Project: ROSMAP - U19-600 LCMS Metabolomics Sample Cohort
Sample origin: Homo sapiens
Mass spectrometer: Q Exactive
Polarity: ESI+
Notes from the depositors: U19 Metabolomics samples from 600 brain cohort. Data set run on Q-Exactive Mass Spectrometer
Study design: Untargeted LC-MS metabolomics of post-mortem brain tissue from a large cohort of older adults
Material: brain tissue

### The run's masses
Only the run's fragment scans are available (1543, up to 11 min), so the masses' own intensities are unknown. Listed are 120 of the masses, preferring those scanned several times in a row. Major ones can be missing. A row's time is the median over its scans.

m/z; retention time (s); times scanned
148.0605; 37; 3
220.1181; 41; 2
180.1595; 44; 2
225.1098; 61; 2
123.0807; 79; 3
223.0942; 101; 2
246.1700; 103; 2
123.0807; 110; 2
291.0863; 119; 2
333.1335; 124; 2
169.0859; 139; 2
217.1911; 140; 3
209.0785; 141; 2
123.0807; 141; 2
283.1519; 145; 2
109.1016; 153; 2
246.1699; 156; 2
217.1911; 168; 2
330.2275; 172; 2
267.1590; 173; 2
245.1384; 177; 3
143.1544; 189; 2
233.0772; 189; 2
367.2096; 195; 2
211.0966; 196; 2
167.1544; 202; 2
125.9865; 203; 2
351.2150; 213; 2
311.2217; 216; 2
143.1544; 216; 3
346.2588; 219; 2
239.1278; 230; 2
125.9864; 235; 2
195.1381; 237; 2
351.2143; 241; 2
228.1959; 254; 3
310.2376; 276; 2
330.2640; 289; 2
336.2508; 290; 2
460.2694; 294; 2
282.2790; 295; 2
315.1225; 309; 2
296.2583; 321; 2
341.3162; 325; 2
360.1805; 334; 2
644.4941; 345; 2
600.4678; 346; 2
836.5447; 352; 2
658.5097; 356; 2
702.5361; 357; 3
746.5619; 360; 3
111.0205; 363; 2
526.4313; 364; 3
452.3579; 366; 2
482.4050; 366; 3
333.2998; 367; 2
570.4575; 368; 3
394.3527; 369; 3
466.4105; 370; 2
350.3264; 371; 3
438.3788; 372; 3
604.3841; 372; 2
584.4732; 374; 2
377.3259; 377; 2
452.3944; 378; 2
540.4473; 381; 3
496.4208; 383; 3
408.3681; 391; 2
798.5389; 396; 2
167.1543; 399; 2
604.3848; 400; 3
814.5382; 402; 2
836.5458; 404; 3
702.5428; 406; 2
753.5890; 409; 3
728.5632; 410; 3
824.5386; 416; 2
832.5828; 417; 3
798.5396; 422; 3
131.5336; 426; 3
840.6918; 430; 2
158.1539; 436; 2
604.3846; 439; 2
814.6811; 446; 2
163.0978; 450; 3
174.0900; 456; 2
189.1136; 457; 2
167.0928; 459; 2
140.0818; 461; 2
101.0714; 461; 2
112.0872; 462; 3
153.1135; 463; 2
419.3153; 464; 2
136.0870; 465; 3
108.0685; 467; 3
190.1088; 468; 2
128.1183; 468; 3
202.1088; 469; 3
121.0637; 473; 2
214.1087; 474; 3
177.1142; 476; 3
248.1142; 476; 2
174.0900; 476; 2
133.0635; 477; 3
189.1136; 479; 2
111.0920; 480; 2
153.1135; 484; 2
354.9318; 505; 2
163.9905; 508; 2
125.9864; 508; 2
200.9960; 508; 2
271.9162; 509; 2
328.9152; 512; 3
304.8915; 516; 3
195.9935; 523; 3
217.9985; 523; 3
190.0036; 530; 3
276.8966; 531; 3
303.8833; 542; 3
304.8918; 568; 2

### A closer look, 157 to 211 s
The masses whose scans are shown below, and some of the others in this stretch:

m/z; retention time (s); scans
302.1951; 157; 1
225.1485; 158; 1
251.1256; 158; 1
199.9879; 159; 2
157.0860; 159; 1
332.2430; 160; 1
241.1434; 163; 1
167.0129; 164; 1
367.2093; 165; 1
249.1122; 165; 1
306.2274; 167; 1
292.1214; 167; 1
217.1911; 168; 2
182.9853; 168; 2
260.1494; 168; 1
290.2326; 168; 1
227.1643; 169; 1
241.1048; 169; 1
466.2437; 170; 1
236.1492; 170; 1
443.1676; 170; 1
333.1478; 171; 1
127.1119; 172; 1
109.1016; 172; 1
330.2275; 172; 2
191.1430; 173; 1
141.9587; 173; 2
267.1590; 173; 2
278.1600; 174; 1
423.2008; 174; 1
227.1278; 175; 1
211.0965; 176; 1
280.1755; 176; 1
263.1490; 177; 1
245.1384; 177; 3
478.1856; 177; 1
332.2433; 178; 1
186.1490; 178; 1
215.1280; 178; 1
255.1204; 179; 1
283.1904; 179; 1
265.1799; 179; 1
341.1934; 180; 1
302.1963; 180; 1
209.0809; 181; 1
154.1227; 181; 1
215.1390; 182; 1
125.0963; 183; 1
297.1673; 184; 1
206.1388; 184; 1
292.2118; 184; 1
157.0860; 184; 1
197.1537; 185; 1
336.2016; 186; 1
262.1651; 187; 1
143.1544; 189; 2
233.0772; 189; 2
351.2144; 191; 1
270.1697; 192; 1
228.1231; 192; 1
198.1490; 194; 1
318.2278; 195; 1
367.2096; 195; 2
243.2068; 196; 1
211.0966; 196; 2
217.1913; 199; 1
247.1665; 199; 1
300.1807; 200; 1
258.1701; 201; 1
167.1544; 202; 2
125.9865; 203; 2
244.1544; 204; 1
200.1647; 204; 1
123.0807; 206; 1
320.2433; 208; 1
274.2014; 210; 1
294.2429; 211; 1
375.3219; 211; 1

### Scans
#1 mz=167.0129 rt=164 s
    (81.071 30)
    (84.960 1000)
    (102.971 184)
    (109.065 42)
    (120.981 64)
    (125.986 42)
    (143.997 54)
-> Likely inorganic or metal-containing ion.

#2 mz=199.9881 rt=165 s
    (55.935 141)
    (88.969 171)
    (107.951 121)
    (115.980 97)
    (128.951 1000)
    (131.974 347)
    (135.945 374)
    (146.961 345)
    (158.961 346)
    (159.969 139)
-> Likely inorganic or metal-containing ion.

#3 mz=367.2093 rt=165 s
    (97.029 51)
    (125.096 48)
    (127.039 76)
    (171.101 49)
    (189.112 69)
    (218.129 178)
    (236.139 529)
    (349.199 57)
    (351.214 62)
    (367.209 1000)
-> Best ion formula, uncertain: C18H32NaO6+.
Annotated peaks:
- 367.209 C18H32NaO6+ (precursor)
- 349.199 C18H30NaO5+ (loss of H2O)
- 189.112 C9H17O4+
- 171.101 C9H15O3+
- 127.039 C6H7O3+
- 125.096 C8H13O+
- 97.029 C5H5O2+

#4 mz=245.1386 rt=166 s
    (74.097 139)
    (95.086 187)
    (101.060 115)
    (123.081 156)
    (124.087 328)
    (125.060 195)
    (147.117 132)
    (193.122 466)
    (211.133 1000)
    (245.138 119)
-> Ion C12H21O5+, likely [M+H]+ of C12H20O5; structure open.

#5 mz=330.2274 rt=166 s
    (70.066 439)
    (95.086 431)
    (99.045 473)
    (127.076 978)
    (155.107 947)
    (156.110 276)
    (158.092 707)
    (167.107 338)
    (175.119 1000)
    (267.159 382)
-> Fragments with one fitting formula: 155.107 C9H15O2+, 127.076 C7H11O2+, 99.045 C5H7O2+, 95.086 C7H11+.

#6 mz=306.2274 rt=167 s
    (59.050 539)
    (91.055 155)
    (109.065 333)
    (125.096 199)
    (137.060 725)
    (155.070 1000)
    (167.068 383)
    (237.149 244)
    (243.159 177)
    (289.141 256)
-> Best ion formula, uncertain: C15H32NO5+.
Annotated peaks:
- 243.159 C13H23O4+
- 155.070 C8H11O3+
- 137.060 C8H9O2+
- 125.096 C8H13O+
- 109.065 C7H9O+
- 91.055 C7H7+
- 59.050 C3H7O+

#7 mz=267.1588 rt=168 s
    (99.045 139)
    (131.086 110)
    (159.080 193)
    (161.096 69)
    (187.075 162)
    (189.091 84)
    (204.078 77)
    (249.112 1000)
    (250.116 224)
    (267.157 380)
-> The ion is C15H23O4+. A better scan would help confirm this. Some main peaks are unassigned, so the spectrum may be mixed.

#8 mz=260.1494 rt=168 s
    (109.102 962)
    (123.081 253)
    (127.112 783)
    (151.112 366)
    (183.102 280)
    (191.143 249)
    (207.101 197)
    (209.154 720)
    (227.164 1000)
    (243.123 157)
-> Ion C12H22NO5+, likely [M+NH4]+ of C12H18O5; structure open.
Annotated peaks:
- 243.123 C12H19O5+ (loss of NH3)
- 207.101 C12H15O3+ (loss of 2 H2O + NH3)
- 183.102 C10H15O3+ (loss of C2H7NO2)
- 151.112 C10H15O+
- 127.112 C8H15O+
- 123.081 C8H11O+
- 109.102 C8H13+

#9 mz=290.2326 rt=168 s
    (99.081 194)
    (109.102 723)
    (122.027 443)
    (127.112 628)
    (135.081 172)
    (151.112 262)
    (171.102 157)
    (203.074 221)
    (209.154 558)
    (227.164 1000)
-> Ion C15H32NO4+, likely [M+NH4]+ of C15H28O4; structure open.
Annotated peaks:
- 227.164 C13H23O3+
- 209.154 C13H21O2+
- 151.112 C10H15O+
- 135.081 C9H11O+
- 127.112 C8H15O+
- 109.102 C8H13+
- 99.081 C6H11O+

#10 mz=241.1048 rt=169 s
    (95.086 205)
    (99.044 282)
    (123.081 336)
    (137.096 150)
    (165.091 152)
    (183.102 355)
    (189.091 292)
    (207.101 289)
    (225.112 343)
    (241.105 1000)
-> Ion C10H18NaO5+, likely [M+Na]+ of C10H18O5; structure open. Another ion of the same compound would help confirm this.
Annotated peaks:
- 241.105 C10H18NaO5+ (precursor)
- 183.102 C10H15O3+
- 165.091 C10H13O2+
- 137.096 C9H13O+
- 123.081 C8H11O+
- 99.044 C5H7O2+
- 95.086 C7H11+

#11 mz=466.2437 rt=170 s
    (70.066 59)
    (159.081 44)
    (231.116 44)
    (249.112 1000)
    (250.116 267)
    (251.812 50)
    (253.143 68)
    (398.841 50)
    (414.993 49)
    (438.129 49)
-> Best ion formula, uncertain: C24H36NO8+. A better scan would help confirm this.
Annotated peaks:
- 253.143 C14H21O4+
- 249.112 C14H17O4+
- 159.081 C11H11O+

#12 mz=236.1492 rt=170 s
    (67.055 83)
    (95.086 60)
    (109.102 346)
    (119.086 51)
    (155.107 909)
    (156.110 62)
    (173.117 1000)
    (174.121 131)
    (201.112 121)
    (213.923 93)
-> Elutes with scan 10, and together they fit one molecule, C10H18O5, as [M+Na]+ there and [M+NH4]+ here. So this ion is probably C10H22NO5+.
Annotated peaks:
- 201.112 C10H17O4+ (loss of H2O + NH3)
- 173.117 C9H17O3+ (loss of CH5NO2)
- 155.107 C9H15O2+
- 119.086 C9H11+
- 109.102 C8H13+
- 95.086 C7H11+
- 67.055 C5H7+
Ranked candidates for C10H18O5 [M+NH4]+:
- 2-Hydroxydecanedioic acid, O=C(O)CCCCCCCC(O)C(=O)O 0.24
- not listed 0.76

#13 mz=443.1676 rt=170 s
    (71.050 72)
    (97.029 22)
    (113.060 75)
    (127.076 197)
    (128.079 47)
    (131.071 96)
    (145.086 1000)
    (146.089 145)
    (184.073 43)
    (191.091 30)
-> [M+Na]+ of C22H28O8; best candidate, uncertain: Lyoniresinol, COc1cc(C2c3c(cc(OC)c(O)c3OC)CC(CO)C2CO)cc(OC)c1O. Another ion of the same compound would help confirm this.
Annotated peaks:
- 145.086 C7H13O3+
- 131.071 C6H11O3+
- 127.076 C7H11O2+
- 113.060 C6H9O2+
- 71.050 C4H7O+

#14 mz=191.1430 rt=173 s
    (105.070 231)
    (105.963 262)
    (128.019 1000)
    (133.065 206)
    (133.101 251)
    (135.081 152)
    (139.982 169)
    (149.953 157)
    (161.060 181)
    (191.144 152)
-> The ion is C13H19O+. Some main peaks are unassigned, so the spectrum may be mixed.

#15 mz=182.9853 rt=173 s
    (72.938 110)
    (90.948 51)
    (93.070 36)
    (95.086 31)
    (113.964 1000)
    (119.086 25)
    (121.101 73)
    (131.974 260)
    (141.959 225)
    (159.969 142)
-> Likely inorganic or metal-containing ion.

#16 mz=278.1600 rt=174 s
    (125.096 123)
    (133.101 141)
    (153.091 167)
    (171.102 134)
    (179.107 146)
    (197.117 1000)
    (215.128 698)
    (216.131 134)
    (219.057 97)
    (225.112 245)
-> Ion C12H24NO6+, likely [M+NH4]+ of C12H20O6; structure open.
Annotated peaks:
- 225.112 C12H17O4+ (loss of 2 H2O + NH3)
- 215.128 C11H19O4+ (loss of CH5NO2)
- 197.117 C11H17O3+
- 179.107 C11H15O2+
- 171.102 C9H15O3+
- 153.091 C9H13O2+
- 133.101 C10H13+
- 125.096 C8H13O+
Ranked candidates for C12H20O6 [M+NH4]+:
- O=C(O)CCCCCCCC(=O)CC(O)C(=O)O (in silico) 0.14
- 8-[(2S,4S)-2,4-dihydroxy-3-oxooxolan-2-yl]octanoic acid, O=C(O)CCCCCCCC1(O)OCC(O)C1=O 0.09
- not listed 0.77

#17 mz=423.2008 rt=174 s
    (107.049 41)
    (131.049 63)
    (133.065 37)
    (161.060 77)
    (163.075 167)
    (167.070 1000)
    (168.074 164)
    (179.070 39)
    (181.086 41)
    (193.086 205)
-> [M+H]+ of C22H30O8; best candidate, uncertain: 5,5'-Dimethoxysecoisolariciresinol, COc1cc(CC(CO)C(CO)Cc2cc(OC)c(O)c(OC)c2)cc(OC)c1O. Class: Dibenzylbutane lignans.
Annotated peaks:
- 193.086 C11H13O3+
- 181.086 C10H13O3+
- 167.070 C9H11O3+
- 163.075 C10H11O2+
- 161.060 C10H9O2+
- 131.049 C9H7O+
- 107.049 C7H7O+
Ranked candidates for C22H30O8 [M+H]+:
- 5,5'-Dimethoxysecoisolariciresinol, COc1cc(CC(CO)C(CO)Cc2cc(OC)c(O)c(OC)c2)cc(OC)c1O 0.54
- COc1cc(CC(O)C(O)CC(O)CCc2cc(OC)c(O)c(OC)c2)ccc1O 0.04
- not listed 0.42

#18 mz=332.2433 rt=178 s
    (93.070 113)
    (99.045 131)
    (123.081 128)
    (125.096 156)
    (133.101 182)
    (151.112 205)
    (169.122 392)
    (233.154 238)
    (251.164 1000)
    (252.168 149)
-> Ion C17H34NO5+, likely [M+NH4]+ of C17H30O5; structure open.
Annotated peaks:
- 251.164 C15H23O3+
- 233.154 C15H21O2+
- 169.122 C10H17O2+
- 151.112 C10H15O+
- 133.101 C10H13+
- 125.096 C8H13O+
- 123.081 C8H11O+
- 99.045 C5H7O2+
- 93.070 C7H9+

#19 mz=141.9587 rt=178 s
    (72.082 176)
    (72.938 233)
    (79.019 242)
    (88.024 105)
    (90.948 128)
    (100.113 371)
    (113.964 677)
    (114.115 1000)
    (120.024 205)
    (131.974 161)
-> Reads as iron adduct ion (FeC3H4NO2+). A better scan would help confirm this.

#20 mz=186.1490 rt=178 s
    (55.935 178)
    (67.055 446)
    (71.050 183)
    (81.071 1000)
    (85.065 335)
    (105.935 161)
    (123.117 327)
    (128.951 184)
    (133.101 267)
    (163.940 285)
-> Ion C10H20NO2+, likely [M+NH4]+ of C10H16O2; structure open.
Annotated peaks:
- 133.101 C10H13+ (loss of 2 H2O + NH3)
- 123.117 C9H15+ (loss of CH5NO2)
- 85.065 C5H9O+
- 81.071 C6H9+
- 71.050 C4H7O+
- 67.055 C5H7+

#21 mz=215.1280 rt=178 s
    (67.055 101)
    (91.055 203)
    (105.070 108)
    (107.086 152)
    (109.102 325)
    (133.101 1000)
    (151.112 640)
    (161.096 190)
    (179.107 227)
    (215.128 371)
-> Tentatively the lipid FA 11:2;O2 (C11H18O4, [M+H]+).
Annotated peaks:
- 215.128 C11H19O4+ (precursor)
- 179.107 C11H15O2+ (loss of 2 H2O)
- 161.096 C11H13O+ (loss of 3 H2O)
- 151.112 C10H15O+ (loss of CH2O2 + H2O)
- 133.101 C10H13+
- 109.102 C8H13+
- 107.086 C8H11+
- 105.070 C8H9+
- 91.055 C7H7+
- 67.055 C5H7+

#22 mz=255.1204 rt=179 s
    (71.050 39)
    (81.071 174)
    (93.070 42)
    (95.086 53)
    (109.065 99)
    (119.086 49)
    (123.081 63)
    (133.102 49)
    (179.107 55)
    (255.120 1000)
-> Ion C11H20NaO5+, likely [M+Na]+ of C11H20O5; structure open. A better scan would help confirm this.
Annotated peaks:
- 255.120 C11H20NaO5+ (precursor)
- 179.107 C11H15O2+
- 133.102 C10H13+
- 123.081 C8H11O+
- 119.086 C9H11+
- 109.065 C7H9O+
- 95.086 C7H11+
- 93.070 C7H9+
- 81.071 C6H9+
- 71.050 C4H7O+

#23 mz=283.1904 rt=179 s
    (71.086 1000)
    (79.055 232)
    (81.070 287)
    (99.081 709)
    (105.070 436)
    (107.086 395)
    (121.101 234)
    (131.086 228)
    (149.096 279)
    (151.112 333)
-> The ion is C16H27O4+.
Annotated peaks:
- 151.112 C10H15O+
- 149.096 C10H13O+
- 131.086 C10H11+
- 121.101 C9H13+
- 107.086 C8H11+
- 105.070 C8H9+
- 99.081 C6H11O+
- 81.070 C6H9+
- 79.055 C6H7+
- 71.086 C5H11+

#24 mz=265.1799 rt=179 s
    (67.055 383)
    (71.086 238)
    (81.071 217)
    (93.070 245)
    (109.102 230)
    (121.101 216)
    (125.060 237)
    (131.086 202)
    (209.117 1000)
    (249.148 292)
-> The ion is C16H25O3+.
Annotated peaks:
- 249.148 C15H21O3+ (loss of CH4)
- 209.117 C12H17O3+ (loss of C4H8)
- 131.086 C10H11+
- 125.060 C7H9O2+
- 121.101 C9H13+
- 109.102 C8H13+
- 93.070 C7H9+
- 81.071 C6H9+
- 71.086 C5H11+
- 67.055 C5H7+

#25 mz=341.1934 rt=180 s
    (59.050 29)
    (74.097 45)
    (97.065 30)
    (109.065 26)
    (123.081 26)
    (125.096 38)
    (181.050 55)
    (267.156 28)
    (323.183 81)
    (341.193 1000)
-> Neutral losses: H2O to 323.183. Fragments with one fitting formula: 125.096 C8H13O+, 123.081 C8H11O+, 109.065 C7H9O+, 97.065 C6H9O+, 74.097 C4H12N+.

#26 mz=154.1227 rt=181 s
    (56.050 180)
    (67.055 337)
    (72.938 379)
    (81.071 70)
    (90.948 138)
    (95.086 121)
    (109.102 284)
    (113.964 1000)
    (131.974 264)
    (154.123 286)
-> The ion is C9H16NO+. Some main peaks are unassigned, so the spectrum may be mixed.

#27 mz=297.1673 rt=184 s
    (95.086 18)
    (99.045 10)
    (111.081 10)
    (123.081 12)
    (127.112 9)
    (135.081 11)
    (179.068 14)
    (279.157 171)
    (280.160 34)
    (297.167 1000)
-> Ion C14H26NaO5+, likely [M+Na]+ of C14H26O5; structure open. Another ion of the same compound would help confirm this.
Annotated peaks:
- 297.167 C14H26NaO5+ (precursor)
- 279.157 C14H24NaO4+ (loss of H2O)
- 179.068 C8H12NaO3+
- 135.081 C9H11O+
- 127.112 C8H15O+
- 123.081 C8H11O+
- 111.081 C7H11O+
- 99.045 C5H7O2+
- 95.086 C7H11+

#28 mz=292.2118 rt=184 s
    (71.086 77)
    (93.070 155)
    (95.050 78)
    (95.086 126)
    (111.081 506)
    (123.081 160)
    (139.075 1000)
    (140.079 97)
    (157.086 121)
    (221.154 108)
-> Elutes with scan 27, and together they fit one molecule, C14H26O5, as [M+Na]+ there and [M+NH4]+ here. That would make the ion C14H30NO5+.
Annotated peaks:
- 221.154 C14H21O2+
- 157.086 C8H13O3+
- 139.075 C8H11O2+
- 123.081 C8H11O+
- 111.081 C7H11O+
- 95.086 C7H11+
- 95.050 C6H7O+
- 93.070 C7H9+
- 71.086 C5H11+
Ranked candidates for C14H26O5 [M+NH4]+:
- CCCCCC(O)C1CC(O)C(CCCC(=O)O)O1 0.15
- not listed 0.85

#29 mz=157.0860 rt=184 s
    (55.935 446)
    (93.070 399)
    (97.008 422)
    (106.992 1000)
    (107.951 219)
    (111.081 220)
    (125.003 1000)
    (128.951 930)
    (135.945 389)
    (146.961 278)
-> Best ion formula, uncertain: C8H13O3+. Some main peaks are unassigned, so the spectrum may be mixed.

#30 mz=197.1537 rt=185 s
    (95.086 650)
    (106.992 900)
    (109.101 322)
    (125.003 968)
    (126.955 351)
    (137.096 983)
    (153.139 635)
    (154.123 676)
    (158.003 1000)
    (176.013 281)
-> The ion is C12H21O2+. Some main peaks are unassigned, so the spectrum may be mixed.

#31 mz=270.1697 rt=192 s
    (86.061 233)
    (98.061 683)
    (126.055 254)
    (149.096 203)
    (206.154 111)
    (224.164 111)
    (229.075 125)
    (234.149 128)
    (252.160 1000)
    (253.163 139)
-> Ion C14H24NO4+, likely [M+H]+ of C14H23NO4; structure open.
Annotated peaks:
- 252.160 C14H22NO3+ (loss of H2O)
- 234.149 C14H20NO2+ (loss of 2 H2O)
- 224.164 C13H22NO2+ (loss of CH2O2)
- 206.154 C13H20NO+ (loss of CH2O2 + H2O)
- 149.096 C10H13O+
- 126.055 C6H8NO2+
- 98.061 C5H8NO+
- 86.061 C4H8NO+
Ranked candidates for C14H23NO4 [M+H]+:
- O=C(O)CCCCCCCC(=O)CN1CCCC1=O (in silico) 0.14
- not listed 0.86

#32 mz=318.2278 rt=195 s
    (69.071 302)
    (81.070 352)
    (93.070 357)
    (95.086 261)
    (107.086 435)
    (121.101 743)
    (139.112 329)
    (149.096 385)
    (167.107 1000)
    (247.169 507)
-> Ion C16H32NO5+, likely [M+NH4]+ of C16H28O5; structure open.
Annotated peaks:
- 167.107 C10H15O2+
- 149.096 C10H13O+
- 139.112 C9H15O+
- 121.101 C9H13+
- 107.086 C8H11+
- 95.086 C7H11+
- 93.070 C7H9+
- 81.070 C6H9+
- 69.071 C5H9+

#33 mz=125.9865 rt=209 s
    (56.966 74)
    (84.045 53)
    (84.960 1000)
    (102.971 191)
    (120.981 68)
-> Reads as calcium adduct ion (CaC3H4NO2+).

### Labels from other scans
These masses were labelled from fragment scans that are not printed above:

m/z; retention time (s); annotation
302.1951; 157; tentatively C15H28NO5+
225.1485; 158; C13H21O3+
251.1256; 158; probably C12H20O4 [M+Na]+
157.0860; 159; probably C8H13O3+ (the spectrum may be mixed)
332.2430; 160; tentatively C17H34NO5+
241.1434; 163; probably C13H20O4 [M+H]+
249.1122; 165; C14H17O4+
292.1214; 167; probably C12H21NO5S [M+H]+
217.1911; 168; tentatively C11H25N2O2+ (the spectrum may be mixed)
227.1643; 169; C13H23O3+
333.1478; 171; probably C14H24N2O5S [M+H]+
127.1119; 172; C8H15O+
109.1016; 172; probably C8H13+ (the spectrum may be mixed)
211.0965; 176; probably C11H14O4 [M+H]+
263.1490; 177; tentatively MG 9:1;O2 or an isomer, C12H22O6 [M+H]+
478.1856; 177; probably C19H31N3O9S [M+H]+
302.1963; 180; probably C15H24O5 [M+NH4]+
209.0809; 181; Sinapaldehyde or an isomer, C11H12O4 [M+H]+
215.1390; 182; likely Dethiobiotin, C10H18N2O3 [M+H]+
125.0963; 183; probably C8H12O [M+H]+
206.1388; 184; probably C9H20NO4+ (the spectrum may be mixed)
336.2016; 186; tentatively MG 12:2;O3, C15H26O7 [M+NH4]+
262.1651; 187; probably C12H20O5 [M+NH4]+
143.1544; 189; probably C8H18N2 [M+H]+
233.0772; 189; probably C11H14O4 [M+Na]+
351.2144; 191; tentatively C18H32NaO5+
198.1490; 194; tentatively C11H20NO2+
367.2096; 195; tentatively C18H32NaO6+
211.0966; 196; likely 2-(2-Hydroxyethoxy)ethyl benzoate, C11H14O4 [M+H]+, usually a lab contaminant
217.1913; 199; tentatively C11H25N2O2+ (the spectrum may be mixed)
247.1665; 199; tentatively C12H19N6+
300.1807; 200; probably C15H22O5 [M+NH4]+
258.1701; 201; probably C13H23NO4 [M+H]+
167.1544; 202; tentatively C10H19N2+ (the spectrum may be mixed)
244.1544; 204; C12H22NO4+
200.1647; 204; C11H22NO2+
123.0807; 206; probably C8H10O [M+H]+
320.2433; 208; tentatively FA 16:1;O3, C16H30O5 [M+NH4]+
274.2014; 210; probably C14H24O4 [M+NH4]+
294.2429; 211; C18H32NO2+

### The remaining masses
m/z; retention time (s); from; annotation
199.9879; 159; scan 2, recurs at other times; probably an inorganic or metal-containing ion (perhaps background, or a peak's tail)
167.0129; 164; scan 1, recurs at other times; probably an inorganic or metal-containing ion (perhaps background, or a peak's tail)
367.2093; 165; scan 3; tentatively C18H32NaO6+
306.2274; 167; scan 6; tentatively C15H32NO5+
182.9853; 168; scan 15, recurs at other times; probably an inorganic or metal-containing ion (perhaps background, or a peak's tail)
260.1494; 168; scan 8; probably C12H18O5 [M+NH4]+
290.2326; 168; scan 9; probably C15H28O4 [M+NH4]+
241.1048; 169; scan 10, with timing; probably [M+Na]+ of the molecule that gives 236.1492 (C10H18O5)
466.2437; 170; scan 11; tentatively C24H36NO8+
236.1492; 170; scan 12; probably C10H18O5 [M+NH4]+
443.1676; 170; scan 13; tentatively Lyoniresinol, C22H28O8 [M+Na]+
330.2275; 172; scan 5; unknown
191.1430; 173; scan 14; probably C13H19O+ (the spectrum may be mixed)
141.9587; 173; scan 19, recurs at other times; probably an iron adduct ion (perhaps background, or a peak's tail)
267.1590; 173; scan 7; probably C15H23O4+ (the spectrum may be mixed)
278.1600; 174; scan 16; probably C12H20O6 [M+NH4]+
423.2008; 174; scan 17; tentatively 5,5'-Dimethoxysecoisolariciresinol, C22H30O8 [M+H]+
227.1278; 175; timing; probably [M+H-2H2O]+ of the molecule that gives 263.1490 (tentatively MG 9:1;O2 or an isomer)
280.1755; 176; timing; probably [M+NH4]+ of the molecule that gives 263.1490 (tentatively MG 9:1;O2 or an isomer)
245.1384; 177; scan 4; probably C12H20O5 [M+H]+
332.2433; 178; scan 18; probably C17H30O5 [M+NH4]+
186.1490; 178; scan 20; probably C10H16O2 [M+NH4]+
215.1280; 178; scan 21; tentatively FA 11:2;O2, C11H18O4 [M+H]+
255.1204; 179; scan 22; probably C11H20O5 [M+Na]+
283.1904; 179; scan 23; C16H27O4+
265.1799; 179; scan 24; C16H25O3+
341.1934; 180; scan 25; unknown
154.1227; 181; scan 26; probably C9H16NO+ (the spectrum may be mixed)
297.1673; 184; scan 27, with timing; probably [M+Na]+ of the molecule that gives 292.2118 (C14H26O5)
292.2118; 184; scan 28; probably C14H26O5 [M+NH4]+
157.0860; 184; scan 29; tentatively C8H13O3+ (the spectrum may be mixed)
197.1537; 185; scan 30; probably C12H21O2+ (the spectrum may be mixed)
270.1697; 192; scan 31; probably C14H23NO4 [M+H]+
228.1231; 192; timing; probably [M+NH4]+ of the molecule that gives 211.0966 (likely 2-(2-Hydroxyethoxy)ethyl benzoate), usually a lab contaminant
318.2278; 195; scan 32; probably C16H28O5 [M+NH4]+
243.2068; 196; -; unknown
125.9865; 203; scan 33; probably a calcium adduct ion
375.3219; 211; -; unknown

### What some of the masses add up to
- At 170 s, 2 masses probably come from one molecule, C10H18O5: 236.1492 [M+NH4]+ and 241.1048 [M+Na]+.
- At 177 s, 3 masses probably come from one molecule, tentatively MG 9:1;O2 or an isomer (C12H22O6): 263.1490 [M+H]+, 280.1755 [M+NH4]+ and 227.1278 [M+H-2H2O]+.
- At 184 s, 2 masses probably come from one molecule, C14H26O5: 292.2118 [M+NH4]+ and 297.1673 [M+Na]+.
- At 196 s, 2 masses probably come from one molecule, likely 2-(2-Hydroxyethoxy)ethyl benzoate (C11H14O4), usually a lab contaminant: 211.0966 [M+H]+ and 228.1231 [M+NH4]+.